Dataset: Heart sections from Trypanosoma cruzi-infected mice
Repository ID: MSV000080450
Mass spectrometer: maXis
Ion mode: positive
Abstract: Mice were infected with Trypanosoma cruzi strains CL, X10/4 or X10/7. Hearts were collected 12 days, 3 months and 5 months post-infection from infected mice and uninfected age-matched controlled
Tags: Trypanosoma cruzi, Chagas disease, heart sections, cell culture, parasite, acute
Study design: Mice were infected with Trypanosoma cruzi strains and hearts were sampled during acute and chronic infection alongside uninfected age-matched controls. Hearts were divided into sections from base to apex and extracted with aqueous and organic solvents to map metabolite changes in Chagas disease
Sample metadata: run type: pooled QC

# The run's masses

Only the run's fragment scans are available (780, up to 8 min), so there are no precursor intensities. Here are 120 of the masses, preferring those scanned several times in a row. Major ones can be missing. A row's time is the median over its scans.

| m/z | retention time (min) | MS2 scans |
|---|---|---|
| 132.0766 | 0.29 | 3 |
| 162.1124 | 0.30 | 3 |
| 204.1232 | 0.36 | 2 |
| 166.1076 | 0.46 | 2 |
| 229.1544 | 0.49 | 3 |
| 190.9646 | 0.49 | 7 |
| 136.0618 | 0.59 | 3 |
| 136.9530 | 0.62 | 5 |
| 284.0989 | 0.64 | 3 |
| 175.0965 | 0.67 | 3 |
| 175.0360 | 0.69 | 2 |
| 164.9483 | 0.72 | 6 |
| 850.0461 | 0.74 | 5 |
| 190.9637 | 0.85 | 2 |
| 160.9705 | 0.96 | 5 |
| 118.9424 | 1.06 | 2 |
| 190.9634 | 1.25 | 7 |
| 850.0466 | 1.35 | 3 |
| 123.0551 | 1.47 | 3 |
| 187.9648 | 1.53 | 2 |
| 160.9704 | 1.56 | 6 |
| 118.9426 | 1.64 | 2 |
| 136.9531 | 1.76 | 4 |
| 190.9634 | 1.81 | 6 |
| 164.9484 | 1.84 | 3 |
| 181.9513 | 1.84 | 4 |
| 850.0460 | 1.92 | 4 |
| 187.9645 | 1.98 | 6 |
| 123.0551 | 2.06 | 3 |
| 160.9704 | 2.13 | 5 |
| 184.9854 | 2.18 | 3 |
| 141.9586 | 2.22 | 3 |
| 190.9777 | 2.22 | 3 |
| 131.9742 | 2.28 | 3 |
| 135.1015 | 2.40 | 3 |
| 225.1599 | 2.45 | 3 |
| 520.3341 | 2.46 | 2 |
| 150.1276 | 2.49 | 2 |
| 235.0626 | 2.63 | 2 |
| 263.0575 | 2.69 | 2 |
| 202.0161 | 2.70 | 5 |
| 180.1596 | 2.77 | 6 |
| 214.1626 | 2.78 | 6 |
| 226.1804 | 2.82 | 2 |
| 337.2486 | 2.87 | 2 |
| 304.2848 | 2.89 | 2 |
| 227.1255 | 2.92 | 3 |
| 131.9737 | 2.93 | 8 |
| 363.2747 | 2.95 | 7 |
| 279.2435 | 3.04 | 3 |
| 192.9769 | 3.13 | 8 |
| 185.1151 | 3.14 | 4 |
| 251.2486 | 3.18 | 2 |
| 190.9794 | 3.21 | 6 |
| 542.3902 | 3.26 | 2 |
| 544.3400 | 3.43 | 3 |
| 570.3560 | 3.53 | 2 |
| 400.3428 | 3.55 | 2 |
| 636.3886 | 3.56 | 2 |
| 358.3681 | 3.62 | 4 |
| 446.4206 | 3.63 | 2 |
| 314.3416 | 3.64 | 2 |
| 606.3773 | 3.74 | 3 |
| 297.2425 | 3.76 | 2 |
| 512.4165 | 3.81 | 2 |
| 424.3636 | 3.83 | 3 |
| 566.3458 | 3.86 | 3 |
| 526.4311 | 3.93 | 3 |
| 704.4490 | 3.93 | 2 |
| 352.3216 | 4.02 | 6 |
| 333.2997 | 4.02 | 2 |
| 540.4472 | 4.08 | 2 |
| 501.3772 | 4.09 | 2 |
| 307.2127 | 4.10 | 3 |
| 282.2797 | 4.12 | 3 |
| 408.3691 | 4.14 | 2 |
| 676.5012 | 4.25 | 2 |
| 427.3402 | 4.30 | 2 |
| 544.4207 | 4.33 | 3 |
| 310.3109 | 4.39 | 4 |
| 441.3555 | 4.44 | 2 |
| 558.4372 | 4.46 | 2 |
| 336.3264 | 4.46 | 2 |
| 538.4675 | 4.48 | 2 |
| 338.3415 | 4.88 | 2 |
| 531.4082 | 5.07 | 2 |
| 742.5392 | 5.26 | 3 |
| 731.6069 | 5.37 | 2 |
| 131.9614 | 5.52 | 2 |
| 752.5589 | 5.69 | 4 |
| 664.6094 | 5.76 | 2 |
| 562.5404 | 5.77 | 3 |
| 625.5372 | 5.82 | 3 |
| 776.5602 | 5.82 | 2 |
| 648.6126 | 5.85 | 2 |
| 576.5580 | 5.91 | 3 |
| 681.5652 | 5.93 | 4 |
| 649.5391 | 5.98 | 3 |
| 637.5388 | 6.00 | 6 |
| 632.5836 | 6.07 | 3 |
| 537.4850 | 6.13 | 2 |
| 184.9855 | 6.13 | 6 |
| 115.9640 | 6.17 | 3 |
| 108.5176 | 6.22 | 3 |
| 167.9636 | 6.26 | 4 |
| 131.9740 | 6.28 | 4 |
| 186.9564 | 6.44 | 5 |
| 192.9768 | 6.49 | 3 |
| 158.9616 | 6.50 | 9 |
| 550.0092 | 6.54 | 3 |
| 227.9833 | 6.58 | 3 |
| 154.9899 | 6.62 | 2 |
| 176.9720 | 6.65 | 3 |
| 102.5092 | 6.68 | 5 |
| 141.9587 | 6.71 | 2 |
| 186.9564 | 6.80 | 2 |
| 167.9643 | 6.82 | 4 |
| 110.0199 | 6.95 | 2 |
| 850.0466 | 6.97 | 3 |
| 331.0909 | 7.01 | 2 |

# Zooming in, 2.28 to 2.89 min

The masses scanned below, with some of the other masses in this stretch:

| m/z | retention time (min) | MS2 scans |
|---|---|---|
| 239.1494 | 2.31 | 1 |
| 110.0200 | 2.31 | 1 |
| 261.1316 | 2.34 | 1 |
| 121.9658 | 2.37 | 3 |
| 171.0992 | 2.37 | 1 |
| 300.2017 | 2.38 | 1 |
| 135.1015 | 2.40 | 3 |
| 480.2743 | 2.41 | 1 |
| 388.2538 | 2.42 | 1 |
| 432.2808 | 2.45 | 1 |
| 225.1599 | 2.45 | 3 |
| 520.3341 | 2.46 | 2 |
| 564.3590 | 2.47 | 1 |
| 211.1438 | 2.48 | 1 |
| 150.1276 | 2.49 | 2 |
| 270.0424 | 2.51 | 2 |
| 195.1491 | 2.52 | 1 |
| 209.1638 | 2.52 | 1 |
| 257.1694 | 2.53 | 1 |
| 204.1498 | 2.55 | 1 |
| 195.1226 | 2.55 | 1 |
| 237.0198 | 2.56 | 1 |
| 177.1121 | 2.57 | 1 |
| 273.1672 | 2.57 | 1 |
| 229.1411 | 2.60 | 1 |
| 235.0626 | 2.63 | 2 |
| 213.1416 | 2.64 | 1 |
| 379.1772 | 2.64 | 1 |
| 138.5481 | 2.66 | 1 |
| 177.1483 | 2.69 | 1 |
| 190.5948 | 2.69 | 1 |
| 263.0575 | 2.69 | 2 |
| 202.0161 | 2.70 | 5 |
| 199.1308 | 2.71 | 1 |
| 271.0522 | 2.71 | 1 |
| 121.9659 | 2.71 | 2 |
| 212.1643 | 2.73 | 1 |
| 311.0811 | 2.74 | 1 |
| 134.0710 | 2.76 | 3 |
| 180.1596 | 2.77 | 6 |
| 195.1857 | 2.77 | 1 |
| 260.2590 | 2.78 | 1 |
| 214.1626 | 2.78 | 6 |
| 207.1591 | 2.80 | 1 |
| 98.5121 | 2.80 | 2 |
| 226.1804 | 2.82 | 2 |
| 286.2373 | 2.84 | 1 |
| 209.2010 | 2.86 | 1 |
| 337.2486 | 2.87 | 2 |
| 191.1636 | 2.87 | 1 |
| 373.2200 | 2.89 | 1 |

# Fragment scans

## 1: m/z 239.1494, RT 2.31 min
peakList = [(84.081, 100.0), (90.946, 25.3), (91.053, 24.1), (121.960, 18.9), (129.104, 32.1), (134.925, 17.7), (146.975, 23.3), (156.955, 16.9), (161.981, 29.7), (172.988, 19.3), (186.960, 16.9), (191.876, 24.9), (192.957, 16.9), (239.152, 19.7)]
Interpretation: No formula scored well. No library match.

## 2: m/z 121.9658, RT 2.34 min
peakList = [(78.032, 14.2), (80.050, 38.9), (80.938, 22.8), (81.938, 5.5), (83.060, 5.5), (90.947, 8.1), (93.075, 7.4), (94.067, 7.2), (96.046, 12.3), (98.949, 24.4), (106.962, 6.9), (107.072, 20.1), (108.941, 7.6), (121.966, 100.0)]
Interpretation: Likely inorganic or metal-containing ion. This scan alone may not settle the call. Estimated probability 0.61.

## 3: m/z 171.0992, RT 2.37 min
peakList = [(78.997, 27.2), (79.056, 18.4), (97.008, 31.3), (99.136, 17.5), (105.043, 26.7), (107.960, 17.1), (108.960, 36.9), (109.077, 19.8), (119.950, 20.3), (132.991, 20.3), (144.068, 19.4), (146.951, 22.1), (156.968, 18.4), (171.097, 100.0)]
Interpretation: No formula scored well. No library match.

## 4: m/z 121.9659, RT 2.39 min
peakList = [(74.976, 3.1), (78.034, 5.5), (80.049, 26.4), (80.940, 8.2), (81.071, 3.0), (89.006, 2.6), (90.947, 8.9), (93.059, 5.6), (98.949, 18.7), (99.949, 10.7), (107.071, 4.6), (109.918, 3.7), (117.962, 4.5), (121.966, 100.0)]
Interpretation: Likely inorganic or metal-containing ion. This scan alone may not settle the call. Estimated probability 0.64.

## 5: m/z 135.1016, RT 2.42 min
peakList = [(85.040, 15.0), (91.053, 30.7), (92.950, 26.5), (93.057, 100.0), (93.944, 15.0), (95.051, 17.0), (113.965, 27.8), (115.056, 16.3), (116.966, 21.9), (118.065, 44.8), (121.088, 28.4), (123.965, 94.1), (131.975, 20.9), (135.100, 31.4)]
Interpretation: Ion formula probably C6H15O3+. Some main peaks are unassigned, so the spectrum may be mixed.

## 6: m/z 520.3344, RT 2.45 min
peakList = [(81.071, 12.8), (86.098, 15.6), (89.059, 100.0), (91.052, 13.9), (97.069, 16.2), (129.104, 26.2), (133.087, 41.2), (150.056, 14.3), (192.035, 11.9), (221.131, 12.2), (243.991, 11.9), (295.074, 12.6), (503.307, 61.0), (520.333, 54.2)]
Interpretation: Likely undecaethylene glycol, OCCOCCOCCOCCOCCOCCOCCOCCOCCOCCOCCO (C22H46O12, [M+NH4]+). Estimated probability 0.83.
Annotated peaks:
m/z 520.333 C22H50NO12+ precursor
m/z 503.307 C22H47O12+ (NH3 lost)
m/z 221.131 C17H17+
m/z 150.056 C8H8NO2+
m/z 133.087 C6H13O3+ from *CCOCCOCCO
m/z 91.052 C7H7+
m/z 89.059 C4H9O2+ from *CCOCCO
m/z 81.071 C6H9+
Candidates for C22H46O12 [M+NH4]+, with the chance of each:
0.83 undecaethylene glycol, OCCOCCOCCOCCOCCOCCOCCOCCOCCOCCOCCO
0.17 not listed

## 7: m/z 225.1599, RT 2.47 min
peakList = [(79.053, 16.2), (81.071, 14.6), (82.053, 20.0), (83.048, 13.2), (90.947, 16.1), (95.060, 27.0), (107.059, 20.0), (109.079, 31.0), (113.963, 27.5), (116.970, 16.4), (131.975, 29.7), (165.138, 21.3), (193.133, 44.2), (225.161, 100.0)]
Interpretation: Ion formula probably C12H21N2O2+.

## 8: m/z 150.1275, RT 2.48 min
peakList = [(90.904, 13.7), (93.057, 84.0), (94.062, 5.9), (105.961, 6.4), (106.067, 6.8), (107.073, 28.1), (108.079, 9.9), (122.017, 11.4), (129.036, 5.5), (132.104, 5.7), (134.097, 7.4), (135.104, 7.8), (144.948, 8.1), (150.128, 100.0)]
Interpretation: The ion is C10H16N+. Estimated probability 0.98. Class: Pyridines and derivatives.
Annotated peaks:
m/z 150.128 C10H16N+ precursor
m/z 134.097 C9H12N+ (CH4 lost)
m/z 106.067 C7H8N+ (C3H8 lost)

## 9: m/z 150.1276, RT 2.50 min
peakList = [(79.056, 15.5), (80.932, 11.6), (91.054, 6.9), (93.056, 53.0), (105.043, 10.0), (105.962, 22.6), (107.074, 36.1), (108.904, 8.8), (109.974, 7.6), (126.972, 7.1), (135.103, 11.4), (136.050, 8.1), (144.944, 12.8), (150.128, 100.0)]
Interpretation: The ion is C10H16N+.

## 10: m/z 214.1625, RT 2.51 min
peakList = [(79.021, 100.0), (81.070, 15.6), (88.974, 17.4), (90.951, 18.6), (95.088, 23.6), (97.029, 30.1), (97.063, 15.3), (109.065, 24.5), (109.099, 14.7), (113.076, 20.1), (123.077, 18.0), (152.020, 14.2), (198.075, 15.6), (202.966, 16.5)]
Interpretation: No formula scored well. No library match.

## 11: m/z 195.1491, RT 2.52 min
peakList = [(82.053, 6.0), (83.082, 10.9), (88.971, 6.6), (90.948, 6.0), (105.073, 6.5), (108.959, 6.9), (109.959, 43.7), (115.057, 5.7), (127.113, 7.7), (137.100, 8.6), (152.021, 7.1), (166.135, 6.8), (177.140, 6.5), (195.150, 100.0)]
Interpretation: Ion formula probably C11H19N2O+. This ion alone may not settle the call.

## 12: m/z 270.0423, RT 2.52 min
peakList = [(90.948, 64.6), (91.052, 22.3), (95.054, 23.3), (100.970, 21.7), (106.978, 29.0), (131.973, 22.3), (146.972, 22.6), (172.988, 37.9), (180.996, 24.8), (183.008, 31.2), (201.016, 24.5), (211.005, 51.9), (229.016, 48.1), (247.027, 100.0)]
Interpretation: No formula scored well. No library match.

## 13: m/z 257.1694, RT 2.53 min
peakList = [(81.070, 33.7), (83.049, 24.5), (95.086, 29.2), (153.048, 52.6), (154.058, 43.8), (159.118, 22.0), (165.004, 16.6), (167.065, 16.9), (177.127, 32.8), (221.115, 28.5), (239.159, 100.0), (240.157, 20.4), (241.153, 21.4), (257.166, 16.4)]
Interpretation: Neutral losses: H2O to 239.159. No formula scored well. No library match.

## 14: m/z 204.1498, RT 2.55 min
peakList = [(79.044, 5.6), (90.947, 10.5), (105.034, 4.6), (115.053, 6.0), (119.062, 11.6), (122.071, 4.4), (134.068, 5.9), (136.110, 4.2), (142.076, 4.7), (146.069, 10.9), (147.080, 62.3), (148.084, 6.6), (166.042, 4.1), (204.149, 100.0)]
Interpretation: No formula scored well. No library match.

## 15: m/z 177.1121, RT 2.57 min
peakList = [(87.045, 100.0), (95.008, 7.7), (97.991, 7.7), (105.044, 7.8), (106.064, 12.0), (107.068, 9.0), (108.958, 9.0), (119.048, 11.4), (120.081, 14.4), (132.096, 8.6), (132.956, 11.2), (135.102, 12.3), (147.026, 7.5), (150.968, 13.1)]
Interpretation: Neutral losses: C2H2O to 135.102. No formula scored well. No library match.

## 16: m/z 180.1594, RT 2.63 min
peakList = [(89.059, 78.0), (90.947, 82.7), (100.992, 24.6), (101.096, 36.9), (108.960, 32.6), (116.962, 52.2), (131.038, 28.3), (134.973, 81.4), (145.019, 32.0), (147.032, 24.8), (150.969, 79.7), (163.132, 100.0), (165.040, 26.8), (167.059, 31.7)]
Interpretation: Ion formula probably C8H22NO3+. Some main peaks are unassigned, so the spectrum may be mixed.

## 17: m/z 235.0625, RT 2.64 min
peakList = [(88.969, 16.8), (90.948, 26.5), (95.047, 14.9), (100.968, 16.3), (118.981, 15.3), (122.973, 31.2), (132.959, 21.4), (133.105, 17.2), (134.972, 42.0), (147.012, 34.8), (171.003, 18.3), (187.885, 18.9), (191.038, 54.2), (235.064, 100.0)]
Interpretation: No formula scored well. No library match.

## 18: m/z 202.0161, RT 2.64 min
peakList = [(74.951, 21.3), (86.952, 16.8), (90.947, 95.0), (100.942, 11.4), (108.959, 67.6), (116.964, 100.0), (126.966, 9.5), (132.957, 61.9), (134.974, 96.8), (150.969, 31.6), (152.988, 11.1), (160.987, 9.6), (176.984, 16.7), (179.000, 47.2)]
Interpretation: Likely inorganic or metal-containing ion. Estimated probability 0.80.

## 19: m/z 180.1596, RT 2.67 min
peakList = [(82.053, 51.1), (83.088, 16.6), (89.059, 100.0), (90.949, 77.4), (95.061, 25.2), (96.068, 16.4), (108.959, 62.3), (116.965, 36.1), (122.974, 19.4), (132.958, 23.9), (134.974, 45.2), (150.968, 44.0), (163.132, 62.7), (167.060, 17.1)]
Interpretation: Ion formula probably C8H22NO3+. Some main peaks are unassigned, so the spectrum may be mixed.

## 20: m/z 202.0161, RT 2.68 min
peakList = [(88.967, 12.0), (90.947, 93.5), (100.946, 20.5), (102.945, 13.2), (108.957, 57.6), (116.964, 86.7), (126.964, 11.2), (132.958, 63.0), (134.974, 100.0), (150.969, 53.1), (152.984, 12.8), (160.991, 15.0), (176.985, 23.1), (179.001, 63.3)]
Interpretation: Likely inorganic or metal-containing ion. Estimated probability 0.80.

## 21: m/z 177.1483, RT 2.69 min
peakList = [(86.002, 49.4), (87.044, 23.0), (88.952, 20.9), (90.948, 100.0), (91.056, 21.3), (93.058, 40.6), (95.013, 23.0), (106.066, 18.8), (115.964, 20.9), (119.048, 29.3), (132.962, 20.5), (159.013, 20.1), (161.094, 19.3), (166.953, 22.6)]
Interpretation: No formula scored well. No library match.

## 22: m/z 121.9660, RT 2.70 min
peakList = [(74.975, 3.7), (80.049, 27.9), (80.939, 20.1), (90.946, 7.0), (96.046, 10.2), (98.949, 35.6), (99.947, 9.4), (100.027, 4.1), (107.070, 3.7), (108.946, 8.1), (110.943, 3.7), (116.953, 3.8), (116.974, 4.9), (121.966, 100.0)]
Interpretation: Likely inorganic or metal-containing ion. This scan alone may not settle the call. Estimated probability 0.70.

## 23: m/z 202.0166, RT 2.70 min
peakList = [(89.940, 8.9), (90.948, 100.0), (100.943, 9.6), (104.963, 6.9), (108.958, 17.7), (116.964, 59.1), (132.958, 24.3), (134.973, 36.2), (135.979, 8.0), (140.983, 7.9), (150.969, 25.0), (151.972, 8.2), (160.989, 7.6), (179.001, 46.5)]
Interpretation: Likely inorganic or metal-containing ion. Estimated probability 0.80.

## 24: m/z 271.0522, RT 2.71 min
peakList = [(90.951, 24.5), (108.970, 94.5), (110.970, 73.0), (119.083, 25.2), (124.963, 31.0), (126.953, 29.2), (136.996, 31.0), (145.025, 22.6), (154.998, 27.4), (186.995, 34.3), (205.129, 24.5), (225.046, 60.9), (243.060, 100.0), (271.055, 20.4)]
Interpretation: Neutral losses: CH2O2 to 225.046. No formula scored well. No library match.

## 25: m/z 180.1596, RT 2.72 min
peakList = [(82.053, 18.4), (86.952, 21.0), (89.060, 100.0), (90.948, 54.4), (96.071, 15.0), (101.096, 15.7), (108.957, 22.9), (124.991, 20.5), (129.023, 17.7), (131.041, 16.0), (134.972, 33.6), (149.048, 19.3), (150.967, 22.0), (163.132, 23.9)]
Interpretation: Ion formula probably C8H22NO3+. Some main peaks are unassigned, so the spectrum may be mixed.

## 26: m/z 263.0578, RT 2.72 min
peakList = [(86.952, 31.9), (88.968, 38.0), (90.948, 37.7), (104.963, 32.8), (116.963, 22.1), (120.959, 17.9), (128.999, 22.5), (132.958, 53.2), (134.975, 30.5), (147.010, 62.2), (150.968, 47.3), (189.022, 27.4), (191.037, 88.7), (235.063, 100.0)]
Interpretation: Likely iron adduct ion: FeC9H19O5+. Estimated probability 0.94.

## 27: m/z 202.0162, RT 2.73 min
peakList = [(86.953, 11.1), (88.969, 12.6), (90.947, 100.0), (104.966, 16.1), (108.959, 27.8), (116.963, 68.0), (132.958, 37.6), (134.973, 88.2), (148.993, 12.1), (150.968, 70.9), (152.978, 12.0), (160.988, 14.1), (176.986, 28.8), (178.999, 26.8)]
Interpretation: Likely inorganic or metal-containing ion. Estimated probability 0.80.

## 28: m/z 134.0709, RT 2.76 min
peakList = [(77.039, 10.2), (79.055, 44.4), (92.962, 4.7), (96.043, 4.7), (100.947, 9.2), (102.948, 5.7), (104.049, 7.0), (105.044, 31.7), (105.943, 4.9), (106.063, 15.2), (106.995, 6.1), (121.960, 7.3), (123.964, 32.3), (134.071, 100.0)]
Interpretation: C7H8N3+; most likely C7H7N3 as [M+H]+. No structure assigned.

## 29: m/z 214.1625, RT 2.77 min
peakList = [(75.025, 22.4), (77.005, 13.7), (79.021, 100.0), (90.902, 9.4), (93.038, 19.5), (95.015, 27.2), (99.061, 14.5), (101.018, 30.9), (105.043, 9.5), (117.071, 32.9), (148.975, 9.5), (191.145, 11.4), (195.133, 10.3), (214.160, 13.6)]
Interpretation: No formula scored well. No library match.

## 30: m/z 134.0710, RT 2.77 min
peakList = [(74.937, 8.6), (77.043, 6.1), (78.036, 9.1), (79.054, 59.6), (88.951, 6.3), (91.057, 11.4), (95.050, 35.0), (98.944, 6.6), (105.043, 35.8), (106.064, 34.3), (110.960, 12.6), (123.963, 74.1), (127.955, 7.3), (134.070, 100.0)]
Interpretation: The ion is C7H8N3+. This scan alone may not settle the call.

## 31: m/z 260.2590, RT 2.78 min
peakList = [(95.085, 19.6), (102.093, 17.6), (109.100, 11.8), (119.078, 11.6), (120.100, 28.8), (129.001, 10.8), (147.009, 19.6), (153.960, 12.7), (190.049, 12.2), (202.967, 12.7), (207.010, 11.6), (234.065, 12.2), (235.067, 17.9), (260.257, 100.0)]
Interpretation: Ion formula probably C15H34NO2+.

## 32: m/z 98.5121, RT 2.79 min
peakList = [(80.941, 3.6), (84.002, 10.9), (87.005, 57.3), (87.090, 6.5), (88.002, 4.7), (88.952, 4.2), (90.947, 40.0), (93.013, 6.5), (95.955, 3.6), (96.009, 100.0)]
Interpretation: No formula scored well. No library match.

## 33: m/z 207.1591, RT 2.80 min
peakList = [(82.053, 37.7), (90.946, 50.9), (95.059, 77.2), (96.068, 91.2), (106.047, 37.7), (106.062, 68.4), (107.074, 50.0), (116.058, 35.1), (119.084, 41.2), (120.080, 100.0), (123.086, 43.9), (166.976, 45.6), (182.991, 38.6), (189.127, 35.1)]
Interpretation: No formula scored well. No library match.

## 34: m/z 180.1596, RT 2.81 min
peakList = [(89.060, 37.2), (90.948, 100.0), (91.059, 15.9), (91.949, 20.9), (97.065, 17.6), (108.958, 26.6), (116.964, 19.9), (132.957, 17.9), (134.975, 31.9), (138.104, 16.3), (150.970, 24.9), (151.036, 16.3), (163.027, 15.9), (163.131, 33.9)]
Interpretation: No formula scored well. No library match.

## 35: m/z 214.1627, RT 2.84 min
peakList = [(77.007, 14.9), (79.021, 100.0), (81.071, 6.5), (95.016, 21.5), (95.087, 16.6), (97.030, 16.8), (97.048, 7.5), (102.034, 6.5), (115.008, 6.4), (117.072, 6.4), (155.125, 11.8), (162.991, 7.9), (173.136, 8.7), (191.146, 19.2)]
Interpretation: No formula scored well. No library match.

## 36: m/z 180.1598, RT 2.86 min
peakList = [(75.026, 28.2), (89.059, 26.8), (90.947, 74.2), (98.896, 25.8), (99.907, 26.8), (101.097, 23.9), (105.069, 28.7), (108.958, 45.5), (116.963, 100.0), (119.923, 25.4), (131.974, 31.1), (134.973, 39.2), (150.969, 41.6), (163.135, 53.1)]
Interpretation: No formula scored well. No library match.

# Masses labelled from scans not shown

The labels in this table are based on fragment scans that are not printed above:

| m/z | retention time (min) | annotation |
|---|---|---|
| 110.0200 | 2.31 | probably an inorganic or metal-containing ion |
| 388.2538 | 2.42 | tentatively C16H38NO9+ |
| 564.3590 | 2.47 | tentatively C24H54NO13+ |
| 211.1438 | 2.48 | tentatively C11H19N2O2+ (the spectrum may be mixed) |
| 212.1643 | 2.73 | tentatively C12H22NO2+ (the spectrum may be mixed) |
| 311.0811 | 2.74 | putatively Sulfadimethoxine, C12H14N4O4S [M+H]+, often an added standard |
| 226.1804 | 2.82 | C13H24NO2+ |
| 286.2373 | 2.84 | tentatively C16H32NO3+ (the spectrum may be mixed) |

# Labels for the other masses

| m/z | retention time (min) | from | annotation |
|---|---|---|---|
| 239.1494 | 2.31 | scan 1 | unknown |
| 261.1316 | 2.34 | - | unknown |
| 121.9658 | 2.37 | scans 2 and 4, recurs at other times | probably an inorganic or metal-containing ion (perhaps background, or a peak's tail) |
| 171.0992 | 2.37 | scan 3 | unknown |
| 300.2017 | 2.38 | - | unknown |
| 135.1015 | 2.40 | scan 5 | tentatively C6H15O3+ (the spectrum may be mixed) |
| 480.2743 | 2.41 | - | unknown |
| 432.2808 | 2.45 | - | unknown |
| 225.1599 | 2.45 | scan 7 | tentatively C12H21N2O2+ |
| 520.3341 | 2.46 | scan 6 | likely undecaethylene glycol, C22H46O12 [M+NH4]+, usually a lab contaminant |
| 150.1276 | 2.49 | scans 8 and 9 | C10H16N+ |
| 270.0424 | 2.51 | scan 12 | unknown |
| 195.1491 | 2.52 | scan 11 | tentatively C11H19N2O+ |
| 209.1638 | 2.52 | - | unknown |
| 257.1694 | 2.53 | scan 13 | unknown |
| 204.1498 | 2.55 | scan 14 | unknown |
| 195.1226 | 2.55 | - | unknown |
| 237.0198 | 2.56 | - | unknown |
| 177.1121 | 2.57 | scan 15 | unknown |
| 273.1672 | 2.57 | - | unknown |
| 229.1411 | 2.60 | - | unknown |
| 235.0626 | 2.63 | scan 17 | unknown |
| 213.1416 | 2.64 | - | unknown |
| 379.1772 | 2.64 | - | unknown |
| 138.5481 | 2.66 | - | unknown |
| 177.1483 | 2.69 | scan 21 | unknown |
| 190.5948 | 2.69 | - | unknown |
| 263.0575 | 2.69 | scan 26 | probably an iron adduct ion |
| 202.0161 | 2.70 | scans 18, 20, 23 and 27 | probably an inorganic or metal-containing ion |
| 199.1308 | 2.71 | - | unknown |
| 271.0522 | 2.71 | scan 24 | unknown |
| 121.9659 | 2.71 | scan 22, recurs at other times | probably an inorganic or metal-containing ion (perhaps background, or a peak's tail) |
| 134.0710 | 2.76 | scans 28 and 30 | probably C7H7N3 [M+H]+ |
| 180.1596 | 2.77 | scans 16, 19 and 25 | tentatively C8H22NO3+ (the spectrum may be mixed) |
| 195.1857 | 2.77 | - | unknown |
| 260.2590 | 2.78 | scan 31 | tentatively C15H34NO2+ |
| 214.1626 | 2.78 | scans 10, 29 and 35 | unknown |
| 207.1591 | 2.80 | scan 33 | unknown |
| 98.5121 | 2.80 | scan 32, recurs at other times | unknown (perhaps background, or a peak's tail) |
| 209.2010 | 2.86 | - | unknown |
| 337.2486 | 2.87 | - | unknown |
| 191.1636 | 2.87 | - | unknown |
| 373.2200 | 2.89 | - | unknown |